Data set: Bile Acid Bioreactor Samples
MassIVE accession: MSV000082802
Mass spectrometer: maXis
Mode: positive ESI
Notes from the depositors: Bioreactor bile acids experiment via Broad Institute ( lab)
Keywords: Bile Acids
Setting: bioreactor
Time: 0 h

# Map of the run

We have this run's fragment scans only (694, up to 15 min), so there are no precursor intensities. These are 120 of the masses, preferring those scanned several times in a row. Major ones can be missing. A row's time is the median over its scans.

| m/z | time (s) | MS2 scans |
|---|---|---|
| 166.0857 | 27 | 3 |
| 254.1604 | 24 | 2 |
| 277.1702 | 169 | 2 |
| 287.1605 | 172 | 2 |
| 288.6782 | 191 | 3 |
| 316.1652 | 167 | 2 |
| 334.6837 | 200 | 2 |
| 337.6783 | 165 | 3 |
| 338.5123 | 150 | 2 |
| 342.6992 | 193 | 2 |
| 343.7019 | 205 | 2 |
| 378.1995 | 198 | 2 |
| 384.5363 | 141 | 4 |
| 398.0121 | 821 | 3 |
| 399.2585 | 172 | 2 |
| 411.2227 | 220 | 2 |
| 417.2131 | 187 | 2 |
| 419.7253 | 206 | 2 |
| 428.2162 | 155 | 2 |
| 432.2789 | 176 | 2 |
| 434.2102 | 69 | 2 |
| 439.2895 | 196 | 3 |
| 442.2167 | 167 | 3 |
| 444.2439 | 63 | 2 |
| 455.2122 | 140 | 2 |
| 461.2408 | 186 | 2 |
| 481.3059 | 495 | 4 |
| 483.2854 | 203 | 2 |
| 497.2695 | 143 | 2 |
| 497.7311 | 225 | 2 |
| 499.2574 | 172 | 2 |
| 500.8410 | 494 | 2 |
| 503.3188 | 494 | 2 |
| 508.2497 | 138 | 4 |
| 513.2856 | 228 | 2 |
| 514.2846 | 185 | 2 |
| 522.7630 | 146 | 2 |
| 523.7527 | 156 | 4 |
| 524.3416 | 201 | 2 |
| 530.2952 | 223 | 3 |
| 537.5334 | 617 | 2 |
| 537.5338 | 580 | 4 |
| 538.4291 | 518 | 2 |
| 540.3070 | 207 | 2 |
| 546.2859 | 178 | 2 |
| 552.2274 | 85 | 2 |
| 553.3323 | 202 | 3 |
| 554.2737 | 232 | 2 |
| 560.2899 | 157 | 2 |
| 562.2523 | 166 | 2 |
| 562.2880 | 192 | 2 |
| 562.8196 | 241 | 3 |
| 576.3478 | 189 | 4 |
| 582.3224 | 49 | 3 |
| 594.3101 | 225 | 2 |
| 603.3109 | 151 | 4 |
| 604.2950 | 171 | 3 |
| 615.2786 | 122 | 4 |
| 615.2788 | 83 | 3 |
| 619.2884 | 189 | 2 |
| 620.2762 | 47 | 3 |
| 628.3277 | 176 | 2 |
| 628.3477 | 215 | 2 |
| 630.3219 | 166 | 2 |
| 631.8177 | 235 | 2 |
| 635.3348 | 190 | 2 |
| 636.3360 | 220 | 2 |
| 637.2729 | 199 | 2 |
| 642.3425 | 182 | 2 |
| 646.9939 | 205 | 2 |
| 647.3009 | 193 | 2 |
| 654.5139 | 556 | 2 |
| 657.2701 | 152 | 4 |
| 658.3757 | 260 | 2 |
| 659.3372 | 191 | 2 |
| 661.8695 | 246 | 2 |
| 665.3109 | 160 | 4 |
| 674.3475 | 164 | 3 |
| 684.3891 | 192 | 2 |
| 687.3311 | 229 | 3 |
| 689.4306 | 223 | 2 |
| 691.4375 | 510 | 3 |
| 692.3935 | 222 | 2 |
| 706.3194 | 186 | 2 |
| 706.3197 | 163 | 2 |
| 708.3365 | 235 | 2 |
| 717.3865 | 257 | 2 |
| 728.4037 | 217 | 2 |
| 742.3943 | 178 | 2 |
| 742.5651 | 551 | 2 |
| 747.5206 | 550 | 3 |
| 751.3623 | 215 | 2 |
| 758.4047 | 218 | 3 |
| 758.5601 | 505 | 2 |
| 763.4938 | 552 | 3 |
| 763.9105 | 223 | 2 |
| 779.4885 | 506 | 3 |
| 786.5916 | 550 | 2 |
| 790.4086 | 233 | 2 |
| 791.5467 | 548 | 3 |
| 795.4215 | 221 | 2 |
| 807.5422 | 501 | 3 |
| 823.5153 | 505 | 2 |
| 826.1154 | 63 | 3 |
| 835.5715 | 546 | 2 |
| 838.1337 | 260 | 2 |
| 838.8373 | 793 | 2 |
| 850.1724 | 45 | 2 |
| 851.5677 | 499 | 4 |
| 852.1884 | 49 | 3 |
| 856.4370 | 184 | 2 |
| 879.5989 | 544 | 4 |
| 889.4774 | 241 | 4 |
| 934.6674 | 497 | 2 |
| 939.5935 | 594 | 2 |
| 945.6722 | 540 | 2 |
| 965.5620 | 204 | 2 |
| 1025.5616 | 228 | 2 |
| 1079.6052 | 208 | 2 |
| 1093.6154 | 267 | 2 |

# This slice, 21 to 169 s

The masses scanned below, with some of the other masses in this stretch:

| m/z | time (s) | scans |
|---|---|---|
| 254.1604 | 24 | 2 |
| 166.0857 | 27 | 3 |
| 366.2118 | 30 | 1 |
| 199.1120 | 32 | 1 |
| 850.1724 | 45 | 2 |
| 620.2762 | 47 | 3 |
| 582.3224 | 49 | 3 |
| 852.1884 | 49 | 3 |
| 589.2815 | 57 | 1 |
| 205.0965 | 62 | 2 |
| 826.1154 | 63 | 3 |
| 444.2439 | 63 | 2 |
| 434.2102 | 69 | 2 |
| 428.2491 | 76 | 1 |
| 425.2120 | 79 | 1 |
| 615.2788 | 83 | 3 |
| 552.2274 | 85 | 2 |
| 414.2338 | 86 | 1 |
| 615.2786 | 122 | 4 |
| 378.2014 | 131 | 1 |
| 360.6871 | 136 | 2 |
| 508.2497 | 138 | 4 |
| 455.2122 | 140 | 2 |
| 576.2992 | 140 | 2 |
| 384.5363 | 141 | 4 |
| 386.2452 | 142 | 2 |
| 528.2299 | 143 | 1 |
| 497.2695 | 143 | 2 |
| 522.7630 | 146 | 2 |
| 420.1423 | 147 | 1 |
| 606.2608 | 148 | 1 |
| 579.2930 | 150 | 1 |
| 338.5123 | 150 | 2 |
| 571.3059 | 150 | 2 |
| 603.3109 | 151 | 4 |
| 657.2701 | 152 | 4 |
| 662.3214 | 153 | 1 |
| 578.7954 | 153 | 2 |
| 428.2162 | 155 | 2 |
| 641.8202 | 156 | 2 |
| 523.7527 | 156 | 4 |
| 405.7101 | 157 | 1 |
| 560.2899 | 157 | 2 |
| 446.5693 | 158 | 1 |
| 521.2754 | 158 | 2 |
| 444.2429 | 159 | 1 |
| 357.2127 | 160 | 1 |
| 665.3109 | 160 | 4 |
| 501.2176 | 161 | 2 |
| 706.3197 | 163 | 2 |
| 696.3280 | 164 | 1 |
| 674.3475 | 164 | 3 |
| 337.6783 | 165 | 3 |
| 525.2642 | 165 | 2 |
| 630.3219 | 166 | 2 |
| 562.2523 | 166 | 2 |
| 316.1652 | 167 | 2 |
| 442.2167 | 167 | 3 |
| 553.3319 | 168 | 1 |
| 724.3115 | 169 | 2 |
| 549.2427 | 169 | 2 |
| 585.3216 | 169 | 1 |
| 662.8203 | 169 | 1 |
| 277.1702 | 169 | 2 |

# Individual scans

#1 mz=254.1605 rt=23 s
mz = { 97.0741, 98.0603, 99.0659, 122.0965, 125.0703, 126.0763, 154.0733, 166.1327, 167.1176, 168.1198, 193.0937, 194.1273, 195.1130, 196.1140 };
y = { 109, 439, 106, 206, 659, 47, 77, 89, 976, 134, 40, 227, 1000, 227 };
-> [M+H]+ of C11H19N5O2; a weak lead is Verpacamide A, NC(N)=NCCCC1NC(=O)C2CCCN2C1=O or something close to it. (p = 0.66). Likely class: Carboxylic acids and derivatives.
Peak assignments: 195.1130 C10H15N2O2+ (loss of CH5N3); 194.1273 C10H16N3O+ (loss of CH4N2O); 167.1176 C9H15N2O+ (loss of C2H5N3O); 166.1327 C9H16N3+ (loss of C2H4N2O2); 154.0733 C5H8N5O+; 125.0703 C6H9N2O+; 122.0965 C8H12N+; 98.0603 C5H8NO+; 97.0741 C5H9N2+

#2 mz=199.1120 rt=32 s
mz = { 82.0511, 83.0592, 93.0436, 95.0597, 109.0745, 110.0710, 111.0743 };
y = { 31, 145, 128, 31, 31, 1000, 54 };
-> Tentative formulas, best first: C14H15O+, score 0.25.

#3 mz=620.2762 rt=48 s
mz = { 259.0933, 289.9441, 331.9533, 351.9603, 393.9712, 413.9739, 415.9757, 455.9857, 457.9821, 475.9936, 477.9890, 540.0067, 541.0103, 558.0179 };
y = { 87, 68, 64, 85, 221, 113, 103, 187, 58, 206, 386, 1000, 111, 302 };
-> The ion is C25H42N5O13+. This scan alone may not settle the call. Some main peaks are unassigned, so the spectrum may be mixed.

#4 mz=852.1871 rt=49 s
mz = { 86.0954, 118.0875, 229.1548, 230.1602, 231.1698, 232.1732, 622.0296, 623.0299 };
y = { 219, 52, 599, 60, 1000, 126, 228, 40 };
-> By mass alone: 118.0875 C5H12NO2+, 86.0954 C5H12N+. Often a marker: 86.0954 (leucine or isoleucine immonium); isomers are possible.

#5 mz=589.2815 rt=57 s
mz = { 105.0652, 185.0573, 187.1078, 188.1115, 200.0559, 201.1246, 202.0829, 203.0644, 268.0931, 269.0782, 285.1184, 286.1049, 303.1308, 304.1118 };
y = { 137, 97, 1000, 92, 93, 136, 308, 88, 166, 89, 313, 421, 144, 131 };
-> Tentative composition C24H41N6O11+. (p = 0.55).
Peak assignments: 268.0931 C11H14N3O5+; 202.0829 C7H12N3O4+; 201.1246 C9H17N2O3+; 187.1078 C8H15N2O3+; 105.0652 C3H9N2O2+

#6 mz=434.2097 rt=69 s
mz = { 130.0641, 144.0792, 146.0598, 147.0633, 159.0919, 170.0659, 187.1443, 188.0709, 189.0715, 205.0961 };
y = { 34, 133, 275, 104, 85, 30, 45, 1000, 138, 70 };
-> C22H32N3O4S+; most likely C22H31N3O4S as [M+H]+. No structure assigned. (p = 0.79).
Peak assignments: 205.0961 C11H13N2O2+; 188.0709 C11H10NO2+; 187.1443 C9H19N2O2+; 159.0919 C10H11N2+; 146.0598 C9H8NO+; 144.0792 C10H10N+

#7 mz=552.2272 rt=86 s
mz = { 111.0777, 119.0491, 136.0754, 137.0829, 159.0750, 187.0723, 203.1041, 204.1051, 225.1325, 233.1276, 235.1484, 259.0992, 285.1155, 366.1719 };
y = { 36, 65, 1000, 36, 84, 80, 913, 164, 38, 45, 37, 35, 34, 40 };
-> [M+H]+ of C24H33N5O10; a weak lead is CC(NC(=O)C(N)CC(=O)O)C(=O)NC(Cc1ccc(O)cc1)C(=O)N1CCCC1C(=O)NC(CO)C(=O)O or something close to it. (p = 0.51).
Peak assignments: 233.1276 C13H17N2O2+; 203.1041 C8H15N2O4+; 187.0723 C7H11N2O4+; 136.0754 C8H10NO+; 119.0491 C8H7O+
Chance of each structure for C24H33N5O10 [M+H]+: CC(NC(=O)C(N)CC(=O)O)C(=O)NC(Cc1ccc(O)cc1)C(=O)N1CCCC1C(=O)NC(CO)C(=O)O: 0.23; NCC(=O)NC(CCC(=O)O)C(=O)NC(Cc1ccc(O)cc1)C(=O)N1CCCC1C(=O)NC(CO)C(=O)O (in silico): 0.03; other: 0.74

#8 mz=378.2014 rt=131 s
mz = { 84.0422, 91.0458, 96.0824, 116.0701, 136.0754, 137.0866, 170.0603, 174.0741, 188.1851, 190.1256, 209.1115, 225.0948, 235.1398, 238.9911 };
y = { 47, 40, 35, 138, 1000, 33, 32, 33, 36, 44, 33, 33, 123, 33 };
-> Likely Tyr-Val-Pro, CC(C)C(NC(=O)C(N)Cc1ccc(O)cc1)C(=O)N1CCCC1C(=O)O or a close isomer (C19H27N3O5, [M+H]+). (p = 0.76).
Peak assignments: 136.0754 C8H10NO+; 116.0701 C5H10NO2+

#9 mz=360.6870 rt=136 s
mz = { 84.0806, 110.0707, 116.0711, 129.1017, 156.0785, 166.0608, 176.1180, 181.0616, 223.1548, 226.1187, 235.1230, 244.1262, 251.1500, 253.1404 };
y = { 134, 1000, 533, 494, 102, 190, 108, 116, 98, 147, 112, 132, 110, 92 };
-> By mass alone: 116.0711 C5H10NO2+, 84.0806 C5H10N+.

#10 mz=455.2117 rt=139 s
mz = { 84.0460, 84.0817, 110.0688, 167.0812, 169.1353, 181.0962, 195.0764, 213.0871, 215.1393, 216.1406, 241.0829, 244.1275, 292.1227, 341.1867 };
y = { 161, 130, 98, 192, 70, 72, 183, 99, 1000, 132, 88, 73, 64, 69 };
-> C20H31N4O8+; most likely C20H30N4O8 as [M+H]+. No structure assigned. This scan alone may not settle the call. (p = 0.86).
Peak assignments: 244.1275 C10H18N3O4+; 215.1393 C10H19N2O3+; 213.0871 C9H13N2O4+; 195.0764 C9H11N2O3+; 181.0962 C9H13N2O2+; 169.1353 C9H17N2O+; 167.0812 C8H11N2O2+; 84.0817 C5H10N+; 84.0460 C4H6NO+
Chance of each structure for C20H30N4O8 [M+H]+: CC(C)C(NC(=O)C1CCCN1C(=O)C(CCC(=O)O)NC(=O)C1CCC(=O)N1)C(=O)O (in silico): 0.13; other: 0.87

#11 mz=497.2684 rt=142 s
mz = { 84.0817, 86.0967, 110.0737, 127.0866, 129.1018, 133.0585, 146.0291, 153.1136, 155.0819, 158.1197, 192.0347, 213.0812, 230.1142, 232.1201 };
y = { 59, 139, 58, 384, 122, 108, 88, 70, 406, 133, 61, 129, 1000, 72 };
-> [M+H]+ of C22H36N6O7; a weak lead is CCC(C)C(NC(=O)C1CCCN1C(=O)CN)C(=O)N1CCCC1C(=O)NC(CC(N)=O)C(=O)O or something close to it. (p = 0.52). Likely class: Polypeptides. This scan alone may not settle the call.
Peak assignments: 230.1142 C9H16N3O4+; 213.0812 C4H13N4O6+; 155.0819 C7H11N2O2+; 153.1136 C7H13N4+; 129.1018 C6H13N2O+; 127.0866 C6H11N2O+; 86.0967 C5H12N+; 84.0817 C5H10N+

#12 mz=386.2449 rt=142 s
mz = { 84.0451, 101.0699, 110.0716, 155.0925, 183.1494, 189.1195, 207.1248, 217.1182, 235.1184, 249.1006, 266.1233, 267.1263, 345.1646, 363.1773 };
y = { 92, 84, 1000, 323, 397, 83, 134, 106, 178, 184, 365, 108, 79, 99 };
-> By mass alone: 101.0699 C4H9N2O+, 84.0451 C4H6NO+.

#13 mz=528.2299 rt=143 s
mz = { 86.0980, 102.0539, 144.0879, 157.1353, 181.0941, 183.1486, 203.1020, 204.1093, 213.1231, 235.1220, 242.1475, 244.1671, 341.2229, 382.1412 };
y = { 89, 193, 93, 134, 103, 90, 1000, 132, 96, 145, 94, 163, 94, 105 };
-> Tentative composition C22H34N5O10+. This scan alone may not settle the call. (p = 0.72).
Peak assignments: 341.2229 C21H29N2O2+; 235.1220 C16H15N2+; 213.1231 C10H17N2O3+; 204.1093 C6H14N5O3+; 203.1020 C8H15N2O4+; 183.1486 C10H19N2O+; 181.0941 C4H13N4O4+; 157.1353 C8H17N2O+; 102.0539 C4H8NO2+; 86.0980 C5H12N+

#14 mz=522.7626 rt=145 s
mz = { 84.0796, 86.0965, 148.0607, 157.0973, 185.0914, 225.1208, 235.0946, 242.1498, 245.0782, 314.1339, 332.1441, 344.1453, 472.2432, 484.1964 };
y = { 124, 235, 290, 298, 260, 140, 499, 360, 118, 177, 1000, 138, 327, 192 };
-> By mass alone: 86.0965 C5H12N+, 84.0796 C5H10N+. Often a marker: 86.0965 (leucine or isoleucine immonium); isomers are possible.

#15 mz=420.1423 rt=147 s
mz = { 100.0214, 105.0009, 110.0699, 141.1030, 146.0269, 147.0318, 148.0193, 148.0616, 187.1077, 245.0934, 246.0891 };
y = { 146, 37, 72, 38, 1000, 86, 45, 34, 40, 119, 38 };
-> C16H26N3O8S+; most likely C16H25N3O8S as [M+H]+. No structure assigned. (p = 0.77).
Peak assignments: 146.0269 C5H8NO2S+; 110.0699 C5H8N3+; 100.0214 C4H6NS+

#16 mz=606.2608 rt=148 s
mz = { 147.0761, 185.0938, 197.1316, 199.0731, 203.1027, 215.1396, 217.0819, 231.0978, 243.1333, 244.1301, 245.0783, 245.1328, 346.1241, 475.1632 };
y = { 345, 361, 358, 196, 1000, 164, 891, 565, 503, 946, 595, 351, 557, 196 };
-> C24H40N5O13+; most likely C24H39N5O13 as [M+H]+. No structure assigned. (p = 0.78).
Peak assignments: 475.1632 C18H27N4O11+; 243.1333 C11H19N2O4+; 231.0978 C9H15N2O5+; 217.0819 C8H13N2O5+; 215.1396 C10H19N2O3+; 203.1027 C8H15N2O4+; 197.1316 C15H17+; 147.0761 C5H11N2O3+

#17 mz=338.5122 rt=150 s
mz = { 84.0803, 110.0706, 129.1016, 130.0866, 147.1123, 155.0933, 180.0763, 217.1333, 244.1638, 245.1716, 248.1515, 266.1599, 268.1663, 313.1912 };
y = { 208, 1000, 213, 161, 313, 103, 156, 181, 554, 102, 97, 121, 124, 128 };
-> By mass alone: 84.0803 C5H10N+. Often a marker: 84.0803 (lysine or pipecolate immonium); isomers are possible.

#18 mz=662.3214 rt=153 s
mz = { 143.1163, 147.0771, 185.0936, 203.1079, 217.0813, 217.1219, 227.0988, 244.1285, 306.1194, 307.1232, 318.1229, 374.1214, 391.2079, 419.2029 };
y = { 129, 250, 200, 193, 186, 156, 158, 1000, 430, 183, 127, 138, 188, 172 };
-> C29H44N9O9+; most likely C29H43N9O9 as [M+H]+. No structure assigned. (p = 0.87). Likely class: Polypeptides. This scan alone may not settle the call.
Peak assignments: 203.1079 C13H15O2+; 185.0936 C8H13N2O3+; 147.0771 C5H11N2O3+
Chance of each structure for C29H43N9O9 [M+H]+: CC(C)CC(NC(=O)CNC(=O)C(Cc1cnc[nH]1)NC(=O)C1CCC(=O)N1)C(=O)N1CCCC1C(=O)NC(CCC(N)=O)C(=O)O (in silico): 0.09; CCC(C)C(NC(=O)CNC(=O)C(Cc1cnc[nH]1)NC(=O)C1CCC(=O)N1)C(=O)N1CCCC1C(=O)NC(CCC(N)=O)C(=O)O (in silico): 0.07; other: 0.84

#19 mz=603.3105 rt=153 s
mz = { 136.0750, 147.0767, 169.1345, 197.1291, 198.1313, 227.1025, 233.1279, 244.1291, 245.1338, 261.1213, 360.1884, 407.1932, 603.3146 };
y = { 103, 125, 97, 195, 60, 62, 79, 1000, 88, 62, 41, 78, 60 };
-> Likely CC(C)C(N)C(=O)N1CCCC1C(=O)NC(Cc1ccc(O)cc1)C(=O)N1CCCC1C(=O)NC(CCC(N)=O)C(=O)O or a close isomer (C29H42N6O8, [M+H]+). (p = 0.78). Likely class: Polypeptides.
Peak assignments: 603.3146 C29H43N6O8+ (precursor); 244.1291 C10H18N3O4+; 233.1279 C13H17N2O2+; 197.1291 C10H17N2O2+; 169.1345 C9H17N2O+; 147.0767 C5H11N2O3+; 136.0750 C8H10NO+

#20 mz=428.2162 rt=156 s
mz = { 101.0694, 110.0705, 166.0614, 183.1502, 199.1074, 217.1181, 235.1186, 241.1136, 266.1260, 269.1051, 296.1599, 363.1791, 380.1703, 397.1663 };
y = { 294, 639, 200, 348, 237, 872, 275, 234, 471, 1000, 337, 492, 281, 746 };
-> Tentative formulas, best first: C23H30N3O5+, score 0.09. By mass alone: 101.0694 C4H9N2O+.

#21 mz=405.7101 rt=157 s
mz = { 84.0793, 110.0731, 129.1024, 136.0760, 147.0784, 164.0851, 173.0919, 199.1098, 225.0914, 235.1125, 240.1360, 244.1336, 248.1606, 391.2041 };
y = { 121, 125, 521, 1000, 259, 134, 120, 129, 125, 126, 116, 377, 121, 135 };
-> By mass alone: 84.0793 C5H10N+.

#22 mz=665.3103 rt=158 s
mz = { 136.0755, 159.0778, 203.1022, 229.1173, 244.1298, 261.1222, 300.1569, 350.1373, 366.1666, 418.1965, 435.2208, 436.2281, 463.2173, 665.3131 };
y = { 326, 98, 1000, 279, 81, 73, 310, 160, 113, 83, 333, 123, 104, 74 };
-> C30H45N6O11+; most likely C30H44N6O11 as [M+H]+. No structure assigned. (p = 0.75).
Peak assignments: 665.3131 C30H45N6O11+ (precursor); 244.1298 C10H18N3O4+; 159.0778 C6H11N2O3+; 136.0755 C8H10NO+

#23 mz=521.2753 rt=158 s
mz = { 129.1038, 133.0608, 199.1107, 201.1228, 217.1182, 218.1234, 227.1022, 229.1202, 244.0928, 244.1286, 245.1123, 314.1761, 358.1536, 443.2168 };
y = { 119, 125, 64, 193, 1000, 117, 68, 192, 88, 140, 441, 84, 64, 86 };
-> By mass alone: 129.1038 C6H13N2O+.

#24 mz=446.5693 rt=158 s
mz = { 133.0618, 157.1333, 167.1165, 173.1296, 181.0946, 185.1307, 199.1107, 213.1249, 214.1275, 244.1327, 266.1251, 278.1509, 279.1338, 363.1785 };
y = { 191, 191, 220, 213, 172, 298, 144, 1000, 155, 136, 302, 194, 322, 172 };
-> No annotation.

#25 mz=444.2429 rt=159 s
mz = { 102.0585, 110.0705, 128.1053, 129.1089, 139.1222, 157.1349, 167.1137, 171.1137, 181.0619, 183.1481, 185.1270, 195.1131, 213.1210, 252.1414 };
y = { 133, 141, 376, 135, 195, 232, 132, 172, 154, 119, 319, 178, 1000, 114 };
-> Tentative composition C19H34N5O7+. This spectrum alone may not be enough to confirm it. (p = 0.67).
Peak assignments: 252.1414 C10H22NO6+; 195.1131 C10H15N2O2+; 183.1481 C10H19N2O+; 181.0619 C8H9N2O3+; 171.1137 C8H15N2O2+; 167.1137 C4H15N4O3+; 157.1349 C8H17N2O+; 139.1222 C8H15N2+; 110.0705 C5H8N3+

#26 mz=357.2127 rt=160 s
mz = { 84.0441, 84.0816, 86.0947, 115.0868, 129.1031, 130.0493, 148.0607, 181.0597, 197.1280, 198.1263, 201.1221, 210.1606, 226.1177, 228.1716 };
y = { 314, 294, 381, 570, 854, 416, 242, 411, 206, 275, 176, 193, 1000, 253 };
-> Tentative composition C16H29N4O5+. (p = 0.81).
Peak assignments: 228.1716 C11H22N3O2+; 226.1177 C10H16N3O3+; 210.1606 C11H20N3O+; 201.1221 C9H17N2O3+; 198.1263 C14H16N+; 197.1280 C10H17N2O2+; 181.0597 C8H9N2O3+; 148.0607 C5H10NO4+; 130.0493 C5H8NO3+; 129.1031 C6H13N2O+; 115.0868 C5H11N2O+; 86.0947 C5H12N+; 84.0816 C5H10N+; 84.0441 C4H6NO+

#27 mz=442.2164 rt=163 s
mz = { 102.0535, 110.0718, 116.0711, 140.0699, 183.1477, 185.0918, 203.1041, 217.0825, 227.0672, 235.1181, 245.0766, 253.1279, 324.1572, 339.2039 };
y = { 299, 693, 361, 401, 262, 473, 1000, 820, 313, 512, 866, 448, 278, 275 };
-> Tentative formulas, best first: C24H32N3O3S+, score 0.23. By mass alone: 116.0711 C5H10NO2+, 102.0535 C4H8NO2+.

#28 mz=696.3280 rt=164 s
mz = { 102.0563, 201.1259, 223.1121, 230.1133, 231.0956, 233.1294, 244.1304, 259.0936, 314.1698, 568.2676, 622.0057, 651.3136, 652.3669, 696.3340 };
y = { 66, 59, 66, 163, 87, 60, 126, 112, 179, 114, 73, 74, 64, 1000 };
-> C32H47N7NaO9+; most likely C32H47N7O9 as [M+Na]+. No structure assigned. Another ion of the same compound would help confirm this. (p = 0.89).
Peak assignments: 696.3340 C32H47N7NaO9+ (precursor); 651.3136 C31H44N6NaO8+ (loss of CH3NO); 223.1121 C16H15O+; 102.0563 C4H8NO2+

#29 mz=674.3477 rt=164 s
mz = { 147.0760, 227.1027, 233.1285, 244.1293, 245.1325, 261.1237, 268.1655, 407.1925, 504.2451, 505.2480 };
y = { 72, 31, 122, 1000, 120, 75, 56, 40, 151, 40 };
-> Elutes with scan 28, and together they fit one molecule, C32H47N7O9, as [M+Na]+ there and [M+H]+ here. [M+H]+ of C32H47N7O9; a weak lead is CC(N)C(=O)NC(C(=O)N1CCCC1C(=O)NC(Cc1ccc(O)cc1)C(=O)N1CCCC1C(=O)NC(CCC(N)=O)C(=O)O)C(C)C or something close to it. (p = 0.51).
Peak assignments: 268.1655 C13H22N3O3+; 261.1237 C14H17N2O3+; 233.1285 C13H17N2O2+; 147.0760 C5H11N2O3+

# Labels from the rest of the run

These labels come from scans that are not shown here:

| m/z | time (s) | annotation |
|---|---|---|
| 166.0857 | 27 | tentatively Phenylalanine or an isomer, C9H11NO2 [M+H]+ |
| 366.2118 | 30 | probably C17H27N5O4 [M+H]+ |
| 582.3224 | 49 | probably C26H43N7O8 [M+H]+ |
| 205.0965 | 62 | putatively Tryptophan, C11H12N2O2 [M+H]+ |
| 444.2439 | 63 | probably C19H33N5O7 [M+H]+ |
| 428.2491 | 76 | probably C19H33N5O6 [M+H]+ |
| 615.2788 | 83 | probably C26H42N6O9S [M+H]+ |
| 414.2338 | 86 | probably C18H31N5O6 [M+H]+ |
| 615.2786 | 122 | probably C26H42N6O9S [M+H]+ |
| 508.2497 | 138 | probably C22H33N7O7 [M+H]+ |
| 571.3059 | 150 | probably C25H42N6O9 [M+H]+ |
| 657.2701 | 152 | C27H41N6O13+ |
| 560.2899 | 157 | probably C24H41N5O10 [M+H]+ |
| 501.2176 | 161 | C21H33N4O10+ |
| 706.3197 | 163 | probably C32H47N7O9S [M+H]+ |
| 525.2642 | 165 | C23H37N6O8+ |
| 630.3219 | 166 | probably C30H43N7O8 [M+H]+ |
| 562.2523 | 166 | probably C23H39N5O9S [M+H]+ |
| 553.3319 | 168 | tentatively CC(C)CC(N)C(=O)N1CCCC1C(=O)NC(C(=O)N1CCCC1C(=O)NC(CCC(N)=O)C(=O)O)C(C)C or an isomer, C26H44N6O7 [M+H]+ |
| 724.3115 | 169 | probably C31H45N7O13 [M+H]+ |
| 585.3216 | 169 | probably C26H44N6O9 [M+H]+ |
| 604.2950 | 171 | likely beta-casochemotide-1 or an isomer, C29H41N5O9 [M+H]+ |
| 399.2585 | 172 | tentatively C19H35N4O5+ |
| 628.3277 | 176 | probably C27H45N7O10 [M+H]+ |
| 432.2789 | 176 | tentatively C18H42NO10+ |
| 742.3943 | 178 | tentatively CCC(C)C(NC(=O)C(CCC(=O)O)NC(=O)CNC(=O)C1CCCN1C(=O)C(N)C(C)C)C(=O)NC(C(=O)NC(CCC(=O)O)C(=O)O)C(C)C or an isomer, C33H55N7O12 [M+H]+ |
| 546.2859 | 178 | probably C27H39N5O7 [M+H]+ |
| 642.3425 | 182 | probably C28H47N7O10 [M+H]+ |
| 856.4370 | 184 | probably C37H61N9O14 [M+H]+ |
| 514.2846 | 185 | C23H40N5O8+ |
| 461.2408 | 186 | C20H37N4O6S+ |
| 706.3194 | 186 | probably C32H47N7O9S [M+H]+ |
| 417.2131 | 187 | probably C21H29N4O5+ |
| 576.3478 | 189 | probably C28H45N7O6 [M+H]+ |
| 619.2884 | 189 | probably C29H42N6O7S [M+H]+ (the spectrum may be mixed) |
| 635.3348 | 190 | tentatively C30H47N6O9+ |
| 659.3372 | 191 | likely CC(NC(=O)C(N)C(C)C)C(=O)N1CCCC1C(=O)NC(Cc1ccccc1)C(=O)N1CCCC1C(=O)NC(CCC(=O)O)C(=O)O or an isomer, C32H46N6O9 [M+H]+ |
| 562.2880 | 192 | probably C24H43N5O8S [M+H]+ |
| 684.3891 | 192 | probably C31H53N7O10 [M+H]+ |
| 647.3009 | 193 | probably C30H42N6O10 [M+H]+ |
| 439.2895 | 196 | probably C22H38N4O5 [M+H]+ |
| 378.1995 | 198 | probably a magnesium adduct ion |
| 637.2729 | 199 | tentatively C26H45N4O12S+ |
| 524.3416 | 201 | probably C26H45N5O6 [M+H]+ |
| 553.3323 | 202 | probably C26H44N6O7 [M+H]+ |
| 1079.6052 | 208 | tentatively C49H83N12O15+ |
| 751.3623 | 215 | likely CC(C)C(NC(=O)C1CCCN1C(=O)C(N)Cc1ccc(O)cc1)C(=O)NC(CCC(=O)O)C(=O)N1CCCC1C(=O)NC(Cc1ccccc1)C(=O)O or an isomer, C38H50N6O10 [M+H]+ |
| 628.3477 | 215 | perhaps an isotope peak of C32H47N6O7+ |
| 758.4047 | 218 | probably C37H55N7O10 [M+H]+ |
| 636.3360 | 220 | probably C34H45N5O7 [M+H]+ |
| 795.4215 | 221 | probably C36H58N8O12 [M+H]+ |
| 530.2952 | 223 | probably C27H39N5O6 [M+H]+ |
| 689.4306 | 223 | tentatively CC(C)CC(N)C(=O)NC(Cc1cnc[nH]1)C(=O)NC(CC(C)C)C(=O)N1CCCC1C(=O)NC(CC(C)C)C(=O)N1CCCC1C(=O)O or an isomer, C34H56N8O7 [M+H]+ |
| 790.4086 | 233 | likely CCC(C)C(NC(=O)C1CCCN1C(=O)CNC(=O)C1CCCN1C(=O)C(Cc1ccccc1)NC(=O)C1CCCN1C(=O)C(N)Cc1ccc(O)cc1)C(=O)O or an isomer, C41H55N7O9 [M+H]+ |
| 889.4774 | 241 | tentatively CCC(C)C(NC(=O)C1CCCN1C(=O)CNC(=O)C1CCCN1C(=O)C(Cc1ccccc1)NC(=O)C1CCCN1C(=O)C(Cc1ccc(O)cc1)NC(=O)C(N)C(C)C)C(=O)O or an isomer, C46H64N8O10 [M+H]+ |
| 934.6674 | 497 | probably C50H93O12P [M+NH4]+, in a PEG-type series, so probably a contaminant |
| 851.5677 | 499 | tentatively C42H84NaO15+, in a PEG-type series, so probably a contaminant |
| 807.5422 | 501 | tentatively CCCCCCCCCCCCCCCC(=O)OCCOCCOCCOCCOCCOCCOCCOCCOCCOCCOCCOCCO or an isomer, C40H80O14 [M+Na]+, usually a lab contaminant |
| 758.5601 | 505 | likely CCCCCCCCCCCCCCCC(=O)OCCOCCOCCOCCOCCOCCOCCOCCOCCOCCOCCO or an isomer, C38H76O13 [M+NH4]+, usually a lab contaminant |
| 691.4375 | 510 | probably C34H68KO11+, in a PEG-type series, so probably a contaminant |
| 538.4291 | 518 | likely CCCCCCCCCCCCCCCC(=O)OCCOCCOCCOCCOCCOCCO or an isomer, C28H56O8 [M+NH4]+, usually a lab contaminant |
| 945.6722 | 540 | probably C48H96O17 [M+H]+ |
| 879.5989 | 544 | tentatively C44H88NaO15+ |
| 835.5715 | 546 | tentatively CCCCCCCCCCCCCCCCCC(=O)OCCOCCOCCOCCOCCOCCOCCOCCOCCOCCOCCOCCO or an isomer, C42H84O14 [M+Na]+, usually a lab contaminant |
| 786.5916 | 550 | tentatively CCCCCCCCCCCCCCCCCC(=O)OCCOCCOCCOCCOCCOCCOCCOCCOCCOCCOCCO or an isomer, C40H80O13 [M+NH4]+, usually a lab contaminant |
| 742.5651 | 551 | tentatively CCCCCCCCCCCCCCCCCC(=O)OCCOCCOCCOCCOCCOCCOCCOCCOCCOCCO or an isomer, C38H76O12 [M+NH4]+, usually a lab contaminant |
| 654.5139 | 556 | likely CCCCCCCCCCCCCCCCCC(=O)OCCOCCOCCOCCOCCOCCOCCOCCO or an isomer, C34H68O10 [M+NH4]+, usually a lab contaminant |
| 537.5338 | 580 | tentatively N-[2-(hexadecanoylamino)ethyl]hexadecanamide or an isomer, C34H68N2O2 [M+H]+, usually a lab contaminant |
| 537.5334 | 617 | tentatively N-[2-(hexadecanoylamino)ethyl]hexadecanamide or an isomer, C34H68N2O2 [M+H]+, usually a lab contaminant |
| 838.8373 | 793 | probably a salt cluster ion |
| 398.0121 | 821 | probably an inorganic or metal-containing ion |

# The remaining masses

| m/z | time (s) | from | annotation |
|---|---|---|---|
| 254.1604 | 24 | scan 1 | tentatively Verpacamide A or an isomer, C11H19N5O2 [M+H]+ |
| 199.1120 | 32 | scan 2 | unknown |
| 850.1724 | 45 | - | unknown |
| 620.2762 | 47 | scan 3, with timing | probably C25H42N5O13+ (the spectrum may be mixed), though it may just be [M+K]+ of the molecule that gives 582.3224 (C26H43N7O8) |
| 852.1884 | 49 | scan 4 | unknown |
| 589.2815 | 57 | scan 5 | tentatively C24H41N6O11+ |
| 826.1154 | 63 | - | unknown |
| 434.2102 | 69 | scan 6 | probably C22H31N3O4S [M+H]+ |
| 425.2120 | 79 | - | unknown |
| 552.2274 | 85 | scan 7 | tentatively CC(NC(=O)C(N)CC(=O)O)C(=O)NC(Cc1ccc(O)cc1)C(=O)N1CCCC1C(=O)NC(CO)C(=O)O or an isomer, C24H33N5O10 [M+H]+ |
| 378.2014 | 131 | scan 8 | likely Tyr-Val-Pro or an isomer, C19H27N3O5 [M+H]+ |
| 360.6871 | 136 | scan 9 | unknown |
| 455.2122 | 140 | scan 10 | probably C20H30N4O8 [M+H]+ |
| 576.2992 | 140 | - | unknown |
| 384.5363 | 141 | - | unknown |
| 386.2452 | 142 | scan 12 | unknown |
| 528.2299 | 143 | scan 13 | tentatively C22H34N5O10+ |
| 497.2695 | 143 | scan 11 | tentatively CCC(C)C(NC(=O)C1CCCN1C(=O)CN)C(=O)N1CCCC1C(=O)NC(CC(N)=O)C(=O)O or an isomer, C22H36N6O7 [M+H]+ |
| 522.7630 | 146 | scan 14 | unknown |
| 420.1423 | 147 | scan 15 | probably C16H25N3O8S [M+H]+ |
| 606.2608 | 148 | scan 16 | probably C24H39N5O13 [M+H]+ |
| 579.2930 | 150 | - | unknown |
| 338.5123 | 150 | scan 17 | unknown |
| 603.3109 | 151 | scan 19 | likely CC(C)C(N)C(=O)N1CCCC1C(=O)NC(Cc1ccc(O)cc1)C(=O)N1CCCC1C(=O)NC(CCC(N)=O)C(=O)O or an isomer, C29H42N6O8 [M+H]+ |
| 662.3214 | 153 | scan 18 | probably C29H43N9O9 [M+H]+ |
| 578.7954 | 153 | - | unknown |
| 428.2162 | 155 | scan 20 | unknown |
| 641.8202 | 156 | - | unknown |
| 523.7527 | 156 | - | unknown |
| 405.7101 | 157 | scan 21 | unknown |
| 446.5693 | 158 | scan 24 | unknown |
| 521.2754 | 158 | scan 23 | unknown |
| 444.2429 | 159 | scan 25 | tentatively C19H34N5O7+ |
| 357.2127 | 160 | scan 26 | tentatively C16H29N4O5+ |
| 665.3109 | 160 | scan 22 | probably C30H44N6O11 [M+H]+ |
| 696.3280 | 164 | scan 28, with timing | probably [M+Na]+ of the molecule that gives 674.3475 (C32H47N7O9) |
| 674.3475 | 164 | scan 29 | tentatively CC(N)C(=O)NC(C(=O)N1CCCC1C(=O)NC(Cc1ccc(O)cc1)C(=O)N1CCCC1C(=O)NC(CCC(N)=O)C(=O)O)C(C)C or an isomer, C32H47N7O9 [M+H]+ |
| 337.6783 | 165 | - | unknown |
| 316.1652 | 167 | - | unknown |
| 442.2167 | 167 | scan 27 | unknown |
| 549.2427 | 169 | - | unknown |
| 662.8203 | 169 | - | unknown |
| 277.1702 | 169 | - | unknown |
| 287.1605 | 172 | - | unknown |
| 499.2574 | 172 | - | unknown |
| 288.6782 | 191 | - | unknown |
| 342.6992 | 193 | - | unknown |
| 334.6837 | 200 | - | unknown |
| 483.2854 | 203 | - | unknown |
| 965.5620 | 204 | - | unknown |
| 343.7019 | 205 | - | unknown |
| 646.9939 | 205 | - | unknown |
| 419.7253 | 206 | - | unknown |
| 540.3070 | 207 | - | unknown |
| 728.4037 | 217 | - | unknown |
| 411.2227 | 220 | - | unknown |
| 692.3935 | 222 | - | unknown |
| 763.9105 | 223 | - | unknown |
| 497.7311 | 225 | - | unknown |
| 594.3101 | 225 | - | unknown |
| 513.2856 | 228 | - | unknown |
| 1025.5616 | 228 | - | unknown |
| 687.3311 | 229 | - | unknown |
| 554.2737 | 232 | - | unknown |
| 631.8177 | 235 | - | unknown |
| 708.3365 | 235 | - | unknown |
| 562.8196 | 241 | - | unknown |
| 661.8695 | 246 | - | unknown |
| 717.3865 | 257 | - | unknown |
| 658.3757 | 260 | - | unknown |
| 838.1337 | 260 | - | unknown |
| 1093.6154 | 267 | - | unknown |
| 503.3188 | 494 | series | likely an ethoxylated polymer, one of a series 44.026 Da apart in neutral mass |
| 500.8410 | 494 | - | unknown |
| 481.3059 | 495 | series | likely an ethoxylated polymer, one of a series 44.026 Da apart in neutral mass |
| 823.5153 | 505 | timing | probably [M+K]+ of the molecule that gives 807.5422 (C40H80O14), usually a lab contaminant |
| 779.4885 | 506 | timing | probably [M+K]+ of the molecule that gives 758.5601 (C38H76O13), usually a lab contaminant |
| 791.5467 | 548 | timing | probably [M+Na]+ of the molecule that gives 786.5916 (C40H80O13), usually a lab contaminant |
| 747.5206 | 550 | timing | probably [M+Na]+ of the molecule that gives 742.5651 (C38H76O12), usually a lab contaminant |
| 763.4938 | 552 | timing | probably [M+K]+ of the molecule that gives 742.5651 (C38H76O12), usually a lab contaminant |
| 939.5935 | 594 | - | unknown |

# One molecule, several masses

- At 164 s, 2 masses probably come from one molecule, tentatively CC(N)C(=O)NC(C(=O)N1CCCC1C(=O)NC(Cc1ccc(O)cc1)C(=O)N1CCCC1C(=O)NC(CCC(N)=O)C(=O)O)C(C)C or an isomer (C32H47N7O9): 674.3475 [M+H]+ and 696.3280 [M+Na]+.
- At 501 s, 2 masses probably come from one molecule, tentatively CCCCCCCCCCCCCCCC(=O)OCCOCCOCCOCCOCCOCCOCCOCCOCCOCCOCCOCCO or an isomer (C40H80O14), usually a lab contaminant: 807.5422 [M+Na]+ and 823.5153 [M+K]+.
- At 505 s, 2 masses probably come from one molecule, likely CCCCCCCCCCCCCCCC(=O)OCCOCCOCCOCCOCCOCCOCCOCCOCCOCCOCCO or an isomer (C38H76O13), usually a lab contaminant: 758.5601 [M+NH4]+ and 779.4885 [M+K]+.
- At 550 s, 2 masses probably come from one molecule, tentatively CCCCCCCCCCCCCCCCCC(=O)OCCOCCOCCOCCOCCOCCOCCOCCOCCOCCOCCO or an isomer (C40H80O13), usually a lab contaminant: 786.5916 [M+NH4]+ and 791.5467 [M+Na]+.
- At 551 s, 3 masses probably come from one molecule, tentatively CCCCCCCCCCCCCCCCCC(=O)OCCOCCOCCOCCOCCOCCOCCOCCOCCOCCO or an isomer (C38H76O12), usually a lab contaminant: 742.5651 [M+NH4]+, 747.5206 [M+Na]+ and 763.4938 [M+K]+.